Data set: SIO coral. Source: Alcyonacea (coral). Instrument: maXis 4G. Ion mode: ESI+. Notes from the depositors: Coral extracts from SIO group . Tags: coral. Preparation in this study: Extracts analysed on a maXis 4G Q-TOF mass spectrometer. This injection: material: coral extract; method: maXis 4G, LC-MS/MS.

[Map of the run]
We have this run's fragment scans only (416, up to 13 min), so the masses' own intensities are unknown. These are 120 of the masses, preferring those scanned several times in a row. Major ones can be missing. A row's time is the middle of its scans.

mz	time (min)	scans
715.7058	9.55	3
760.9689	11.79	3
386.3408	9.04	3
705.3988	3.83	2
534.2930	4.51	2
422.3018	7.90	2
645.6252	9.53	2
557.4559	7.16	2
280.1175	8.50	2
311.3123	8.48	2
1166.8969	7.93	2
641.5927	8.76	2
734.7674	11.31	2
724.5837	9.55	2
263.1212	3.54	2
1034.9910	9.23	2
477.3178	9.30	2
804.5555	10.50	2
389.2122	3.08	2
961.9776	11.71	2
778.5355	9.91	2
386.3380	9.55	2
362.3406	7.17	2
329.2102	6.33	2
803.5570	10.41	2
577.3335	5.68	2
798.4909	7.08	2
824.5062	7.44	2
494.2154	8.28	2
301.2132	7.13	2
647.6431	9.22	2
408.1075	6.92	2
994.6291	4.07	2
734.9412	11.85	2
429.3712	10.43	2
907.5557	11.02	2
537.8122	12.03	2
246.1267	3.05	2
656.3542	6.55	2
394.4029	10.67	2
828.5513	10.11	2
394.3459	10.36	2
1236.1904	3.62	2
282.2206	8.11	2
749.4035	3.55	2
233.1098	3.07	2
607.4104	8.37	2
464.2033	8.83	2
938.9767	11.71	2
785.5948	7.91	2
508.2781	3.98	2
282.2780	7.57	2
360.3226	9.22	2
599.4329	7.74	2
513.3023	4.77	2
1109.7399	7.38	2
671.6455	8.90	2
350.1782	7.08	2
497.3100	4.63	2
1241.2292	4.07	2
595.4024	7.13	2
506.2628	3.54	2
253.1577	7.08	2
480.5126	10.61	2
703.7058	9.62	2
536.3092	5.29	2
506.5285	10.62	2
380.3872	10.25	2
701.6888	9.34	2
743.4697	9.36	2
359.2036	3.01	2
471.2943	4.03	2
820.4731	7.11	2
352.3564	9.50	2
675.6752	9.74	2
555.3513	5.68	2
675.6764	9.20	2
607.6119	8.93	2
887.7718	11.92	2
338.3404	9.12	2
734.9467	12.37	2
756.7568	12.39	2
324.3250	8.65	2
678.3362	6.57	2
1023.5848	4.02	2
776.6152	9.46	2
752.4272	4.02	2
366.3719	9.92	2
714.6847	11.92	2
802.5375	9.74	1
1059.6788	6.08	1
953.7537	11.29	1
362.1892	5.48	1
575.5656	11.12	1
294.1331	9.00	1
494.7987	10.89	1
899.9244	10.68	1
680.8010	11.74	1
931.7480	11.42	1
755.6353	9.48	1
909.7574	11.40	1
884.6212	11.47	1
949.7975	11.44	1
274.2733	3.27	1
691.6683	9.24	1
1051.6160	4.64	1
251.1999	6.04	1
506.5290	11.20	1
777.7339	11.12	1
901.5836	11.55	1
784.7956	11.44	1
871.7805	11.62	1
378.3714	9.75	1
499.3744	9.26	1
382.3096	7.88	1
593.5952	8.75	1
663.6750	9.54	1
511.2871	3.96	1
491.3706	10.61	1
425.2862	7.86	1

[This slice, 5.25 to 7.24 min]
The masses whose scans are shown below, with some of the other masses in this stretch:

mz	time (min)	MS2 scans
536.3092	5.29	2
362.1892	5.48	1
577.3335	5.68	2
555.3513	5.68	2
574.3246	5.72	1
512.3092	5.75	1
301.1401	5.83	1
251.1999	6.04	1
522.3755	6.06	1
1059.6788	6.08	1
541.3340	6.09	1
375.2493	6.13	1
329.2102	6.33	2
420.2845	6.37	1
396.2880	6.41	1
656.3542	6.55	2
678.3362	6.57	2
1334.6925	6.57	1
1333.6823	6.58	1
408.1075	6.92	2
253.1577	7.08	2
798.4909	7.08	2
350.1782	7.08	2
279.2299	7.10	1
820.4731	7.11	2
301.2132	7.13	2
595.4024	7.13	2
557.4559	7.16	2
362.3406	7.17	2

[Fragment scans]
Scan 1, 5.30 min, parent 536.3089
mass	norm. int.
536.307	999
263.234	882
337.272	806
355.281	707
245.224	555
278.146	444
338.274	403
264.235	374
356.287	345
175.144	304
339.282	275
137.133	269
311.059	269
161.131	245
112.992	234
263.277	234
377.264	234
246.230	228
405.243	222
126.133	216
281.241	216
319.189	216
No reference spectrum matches. No formula scored well. Low-mass fragments fit 137.133 C10H17+.

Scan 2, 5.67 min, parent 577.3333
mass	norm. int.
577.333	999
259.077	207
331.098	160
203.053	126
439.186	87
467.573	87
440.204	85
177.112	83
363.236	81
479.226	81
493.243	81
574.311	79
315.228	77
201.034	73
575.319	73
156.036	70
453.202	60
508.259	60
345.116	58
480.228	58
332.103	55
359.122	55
Best ion formula, uncertain: C30H50NaO9+. Another ion of the same compound would help confirm this.

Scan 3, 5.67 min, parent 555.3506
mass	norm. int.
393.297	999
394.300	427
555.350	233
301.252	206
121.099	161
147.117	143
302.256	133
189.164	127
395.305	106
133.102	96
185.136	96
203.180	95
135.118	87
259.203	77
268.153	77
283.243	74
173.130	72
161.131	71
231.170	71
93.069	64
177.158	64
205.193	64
Ion C30H51O9+, likely [M+H]+ of C30H50O9; structure open. This scan alone may not settle the call.
Peak assignments: 555.350 C30H51O9+ (precursor); 393.297 C24H41O4+; 301.252 C21H33O+; 205.193 C15H25+; 189.164 C14H21+; 147.117 C11H15+; 93.069 C7H9+

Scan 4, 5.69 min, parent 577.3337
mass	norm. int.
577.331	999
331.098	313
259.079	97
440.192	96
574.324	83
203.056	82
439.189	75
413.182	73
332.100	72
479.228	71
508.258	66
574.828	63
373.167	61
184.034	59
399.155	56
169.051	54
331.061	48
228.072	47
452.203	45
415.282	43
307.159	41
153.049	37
Elutes with scan 3, and together they fit one molecule, C30H50O9, as [M+H]+ there and [M+Na]+ here. That would make the ion C30H50NaO9+.

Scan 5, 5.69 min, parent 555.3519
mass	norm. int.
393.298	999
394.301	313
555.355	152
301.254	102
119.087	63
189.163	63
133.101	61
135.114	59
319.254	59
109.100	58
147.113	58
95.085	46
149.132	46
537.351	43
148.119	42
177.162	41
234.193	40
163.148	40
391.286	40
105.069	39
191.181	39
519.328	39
Ion C30H51O9+, likely [M+H]+ of C30H50O9; structure open.
Peak assignments: 555.355 C30H51O9+ (precursor); 393.298 C24H41O4+; 189.163 C14H21+; 149.132 C11H17+; 133.101 C10H13+; 109.100 C8H13+; 95.085 C7H11+

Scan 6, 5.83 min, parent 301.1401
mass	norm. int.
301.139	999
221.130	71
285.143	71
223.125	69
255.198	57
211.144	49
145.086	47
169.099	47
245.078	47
Best ion formula, uncertain: C16H22NaO4+.

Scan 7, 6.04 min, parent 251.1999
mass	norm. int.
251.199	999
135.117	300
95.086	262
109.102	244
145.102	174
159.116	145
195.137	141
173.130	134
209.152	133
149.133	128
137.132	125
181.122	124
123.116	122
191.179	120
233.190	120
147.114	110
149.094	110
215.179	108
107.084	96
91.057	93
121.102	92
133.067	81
Ion formula C16H27O2+; adduct and structure open. This scan alone may not settle the call.

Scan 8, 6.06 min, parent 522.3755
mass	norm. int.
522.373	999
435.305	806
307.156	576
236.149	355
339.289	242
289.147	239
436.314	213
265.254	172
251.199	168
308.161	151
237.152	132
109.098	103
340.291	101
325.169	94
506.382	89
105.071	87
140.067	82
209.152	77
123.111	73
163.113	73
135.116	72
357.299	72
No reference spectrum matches. No formula scored well. Low-mass fragments fit 135.116 C10H15+.

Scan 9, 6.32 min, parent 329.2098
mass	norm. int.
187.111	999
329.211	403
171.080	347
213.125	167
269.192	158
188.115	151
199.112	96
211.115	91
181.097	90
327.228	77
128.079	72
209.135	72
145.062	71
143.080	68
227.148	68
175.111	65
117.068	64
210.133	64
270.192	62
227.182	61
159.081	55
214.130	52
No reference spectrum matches. Formula candidates: C21H29O3+, score 0.23.

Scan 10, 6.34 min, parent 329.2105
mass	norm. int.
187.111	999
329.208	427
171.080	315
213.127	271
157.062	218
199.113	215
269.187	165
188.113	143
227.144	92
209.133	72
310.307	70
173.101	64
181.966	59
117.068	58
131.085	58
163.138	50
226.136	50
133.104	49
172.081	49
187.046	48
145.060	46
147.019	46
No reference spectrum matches. Formula candidates: C21H29O3+, score 0.47. Low-mass fragments fit 131.085 C10H11+.

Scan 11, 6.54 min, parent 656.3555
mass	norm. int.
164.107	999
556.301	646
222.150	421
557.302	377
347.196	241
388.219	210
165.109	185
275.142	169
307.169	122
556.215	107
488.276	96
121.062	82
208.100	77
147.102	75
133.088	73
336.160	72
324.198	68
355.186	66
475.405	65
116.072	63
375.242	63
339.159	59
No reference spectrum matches. No formula scored well. Low-mass fragments fit 164.107 C10H14NO+, 147.102 C7H15O3+.

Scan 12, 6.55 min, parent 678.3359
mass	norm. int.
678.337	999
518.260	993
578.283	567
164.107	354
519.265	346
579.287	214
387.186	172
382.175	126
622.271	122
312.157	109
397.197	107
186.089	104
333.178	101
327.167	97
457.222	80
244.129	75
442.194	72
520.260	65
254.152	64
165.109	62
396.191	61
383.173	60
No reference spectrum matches. No formula scored well. Losses from the precursor: C4H8 to 622.271. Low-mass fragments fit 164.107 C10H14NO+.

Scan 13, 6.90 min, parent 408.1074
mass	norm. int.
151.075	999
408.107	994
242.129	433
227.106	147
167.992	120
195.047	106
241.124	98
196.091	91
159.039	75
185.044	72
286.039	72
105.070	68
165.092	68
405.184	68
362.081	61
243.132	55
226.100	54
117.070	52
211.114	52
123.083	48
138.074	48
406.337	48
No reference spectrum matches. No formula scored well. Low-mass fragments fit 117.070 C9H9+, 105.070 C8H9+.

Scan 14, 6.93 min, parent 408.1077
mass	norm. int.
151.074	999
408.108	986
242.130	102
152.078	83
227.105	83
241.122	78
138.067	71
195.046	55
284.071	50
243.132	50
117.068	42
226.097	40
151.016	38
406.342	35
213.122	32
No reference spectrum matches. No formula scored well.

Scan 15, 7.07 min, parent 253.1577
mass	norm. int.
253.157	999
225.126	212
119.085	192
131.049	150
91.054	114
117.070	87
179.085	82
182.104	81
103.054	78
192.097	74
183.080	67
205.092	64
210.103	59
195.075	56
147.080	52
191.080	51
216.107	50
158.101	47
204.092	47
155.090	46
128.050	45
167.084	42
Best ion formula, uncertain: C18H21O+.
Peak assignments: 253.157 C18H21O+ (precursor); 225.126 C16H17O+ (C2H4 lost); 210.103 C15H14O+•; 183.080 C13H11O+ (C5H10 lost); 179.085 C14H11+ (C4H10O lost); 167.084 C13H11+ (C5H10O lost); 147.080 C10H11O+; 131.049 C9H7O+; 119.085 C9H11+; 117.070 C9H9+; 103.054 C8H7+; 91.054 C7H7+

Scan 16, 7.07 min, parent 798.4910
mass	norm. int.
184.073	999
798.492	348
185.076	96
Best ion formula, uncertain: C42H73NO11P+.
Peak assignments: 798.492 C42H73NO11P+ (precursor); 184.073 C5H15NO4P+

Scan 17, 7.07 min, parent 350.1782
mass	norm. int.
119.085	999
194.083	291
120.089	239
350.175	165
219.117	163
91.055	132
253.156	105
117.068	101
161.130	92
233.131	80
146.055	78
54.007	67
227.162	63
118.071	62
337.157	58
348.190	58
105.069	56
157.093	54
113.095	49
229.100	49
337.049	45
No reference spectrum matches. No formula scored well. Low-mass fragments fit 119.085 C9H11+, 105.069 C8H9+.

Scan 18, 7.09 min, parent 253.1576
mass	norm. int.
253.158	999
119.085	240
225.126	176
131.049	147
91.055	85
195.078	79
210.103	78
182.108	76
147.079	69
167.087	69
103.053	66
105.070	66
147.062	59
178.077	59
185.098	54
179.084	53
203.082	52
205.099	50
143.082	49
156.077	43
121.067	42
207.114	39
Best ion formula, uncertain: C18H21O+.
Peak assignments: 253.158 C18H21O+ (precursor); 225.126 C16H17O+ (C2H4 lost); 210.103 C15H14O+•; 182.108 C14H14+•; 179.084 C14H11+ (C4H10O lost); 178.077 C14H10+•; 147.079 C10H11O+; 131.049 C9H7O+; 119.085 C9H11+; 105.070 C8H9+; 103.053 C8H7+; 91.055 C7H7+

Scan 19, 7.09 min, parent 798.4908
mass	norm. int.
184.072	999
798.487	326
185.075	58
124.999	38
Best ion formula, uncertain: C42H73NO11P+.
Peak assignments: 798.487 C42H73NO11P+ (precursor); 184.072 C5H15NO4P+

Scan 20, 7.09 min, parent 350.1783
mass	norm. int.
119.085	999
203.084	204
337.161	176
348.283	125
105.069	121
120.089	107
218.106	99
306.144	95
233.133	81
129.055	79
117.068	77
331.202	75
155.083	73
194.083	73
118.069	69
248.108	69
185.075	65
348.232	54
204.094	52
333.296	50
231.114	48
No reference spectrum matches. No formula scored well. Low-mass fragments fit 129.055 C6H9O3+, 119.085 C9H11+, 105.069 C8H9+.

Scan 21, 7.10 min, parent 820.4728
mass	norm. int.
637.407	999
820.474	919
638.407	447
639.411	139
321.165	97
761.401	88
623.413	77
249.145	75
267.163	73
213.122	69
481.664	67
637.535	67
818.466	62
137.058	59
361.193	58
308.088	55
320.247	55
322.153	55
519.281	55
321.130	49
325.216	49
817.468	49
Tentatively the lipid PC 34:6;O3 (C42H72NO11P, [M+Na]+).
Peak assignments: 820.474 C42H72NNaO11P+ (precursor); 761.401 C39H63NaO11P+ (C3H9N lost); 325.216 C22H29O2+; 322.153 C15H26NNaO3P+; 321.165 C16H26NaO5+; 249.145 C13H22NaO3+; 137.058 C6H10NaO2+

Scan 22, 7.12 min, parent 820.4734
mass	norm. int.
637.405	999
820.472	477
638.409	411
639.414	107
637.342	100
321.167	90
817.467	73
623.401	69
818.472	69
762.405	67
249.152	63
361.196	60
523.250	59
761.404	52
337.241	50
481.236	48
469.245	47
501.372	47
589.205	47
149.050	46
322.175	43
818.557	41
Best ion formula, uncertain: C42H72NNaO11P+.
Peak assignments: 820.472 C42H72NNaO11P+ (precursor); 481.236 C25H38O7P+; 469.245 C26H39NaO4P+

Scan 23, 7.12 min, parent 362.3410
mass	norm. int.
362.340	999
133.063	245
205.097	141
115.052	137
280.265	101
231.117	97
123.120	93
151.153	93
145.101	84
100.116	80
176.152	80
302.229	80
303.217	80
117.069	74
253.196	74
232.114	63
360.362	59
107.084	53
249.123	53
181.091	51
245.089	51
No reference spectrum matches. No formula scored well. Low-mass fragments fit 145.101 C11H13+, 117.069 C9H9+.

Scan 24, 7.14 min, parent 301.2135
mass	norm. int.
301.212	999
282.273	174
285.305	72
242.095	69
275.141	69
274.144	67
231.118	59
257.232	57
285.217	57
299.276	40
Best ion formula, uncertain: C18H30NaO2+. This scan alone may not settle the call.

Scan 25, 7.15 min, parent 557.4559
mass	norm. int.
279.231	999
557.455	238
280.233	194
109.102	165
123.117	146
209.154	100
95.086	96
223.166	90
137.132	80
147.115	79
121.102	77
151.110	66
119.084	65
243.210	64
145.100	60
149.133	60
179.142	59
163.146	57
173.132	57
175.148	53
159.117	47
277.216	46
Ion formula C36H61O4+; adduct and structure open.
Peak assignments: 557.455 C36H61O4+ (precursor); 279.231 C18H31O2+; 277.216 C18H29O2+; 243.210 C18H27+; 209.154 C13H21O2+; 179.142 C12H19O+; 175.148 C13H19+; 173.132 C13H17+; 159.117 C12H15+; 151.110 C10H15O+; 149.133 C11H17+; 145.100 C11H13+; 137.132 C10H17+; 123.117 C9H15+; 121.102 C9H13+; 119.084 C9H11+; 95.086 C7H11+

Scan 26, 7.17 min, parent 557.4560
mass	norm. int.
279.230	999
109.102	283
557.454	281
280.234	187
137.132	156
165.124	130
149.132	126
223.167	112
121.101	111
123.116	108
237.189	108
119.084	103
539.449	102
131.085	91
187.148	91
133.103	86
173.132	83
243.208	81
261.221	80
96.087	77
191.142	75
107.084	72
Ion formula C36H61O4+; adduct and structure open.
Peak assignments: 557.454 C36H61O4+ (precursor); 279.230 C18H31O2+; 261.221 C18H29O+; 191.142 C13H19O+; 187.148 C14H19+; 173.132 C13H17+; 149.132 C11H17+; 137.132 C10H17+; 131.085 C10H11+; 123.116 C9H15+; 121.101 C9H13+; 119.084 C9H11+; 109.102 C8H13+; 107.084 C8H11+

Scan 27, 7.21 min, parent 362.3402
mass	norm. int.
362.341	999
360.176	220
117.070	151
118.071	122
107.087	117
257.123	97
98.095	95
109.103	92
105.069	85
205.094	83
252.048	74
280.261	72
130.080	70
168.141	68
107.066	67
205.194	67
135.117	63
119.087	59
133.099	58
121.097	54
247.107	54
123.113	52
Best ion formula, uncertain: C24H44NO+.

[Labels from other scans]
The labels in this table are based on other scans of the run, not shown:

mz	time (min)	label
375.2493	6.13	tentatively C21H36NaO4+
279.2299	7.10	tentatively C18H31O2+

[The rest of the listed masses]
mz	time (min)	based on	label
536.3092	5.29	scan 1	unknown
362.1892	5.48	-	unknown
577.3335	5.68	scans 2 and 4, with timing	probably [M+Na]+ of the molecule that gives 555.3513 (C30H50O9)
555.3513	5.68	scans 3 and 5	probably C30H50O9 [M+H]+
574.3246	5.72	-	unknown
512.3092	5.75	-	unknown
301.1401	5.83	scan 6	tentatively C16H22NaO4+
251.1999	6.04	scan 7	probably C16H27O2+
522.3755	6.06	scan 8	unknown
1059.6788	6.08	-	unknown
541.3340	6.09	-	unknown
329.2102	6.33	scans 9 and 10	unknown
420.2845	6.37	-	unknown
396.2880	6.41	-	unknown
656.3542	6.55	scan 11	unknown
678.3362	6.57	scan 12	unknown
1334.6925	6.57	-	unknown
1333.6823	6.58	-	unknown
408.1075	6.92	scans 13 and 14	unknown
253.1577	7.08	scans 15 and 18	tentatively C18H21O+
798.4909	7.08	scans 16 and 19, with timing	probably [M+H]+ of the molecule that gives 820.4731 (tentatively PC 34:6;O3)
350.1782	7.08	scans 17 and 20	unknown
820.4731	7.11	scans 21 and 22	tentatively PC 34:6;O3, C42H72NO11P [M+Na]+
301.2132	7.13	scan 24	tentatively C18H30NaO2+
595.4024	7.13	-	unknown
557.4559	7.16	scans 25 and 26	C36H61O4+
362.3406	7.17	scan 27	tentatively C24H44NO+

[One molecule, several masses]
- At 5.68 min, 2 masses probably come from one molecule, C30H50O9: 555.3513 [M+H]+ and 577.3335 [M+Na]+.
- At 7.11 min, 2 masses probably come from one molecule, tentatively PC 34:6;O3 (C42H72NO11P): 820.4731 [M+Na]+ and 798.4909 [M+H]+.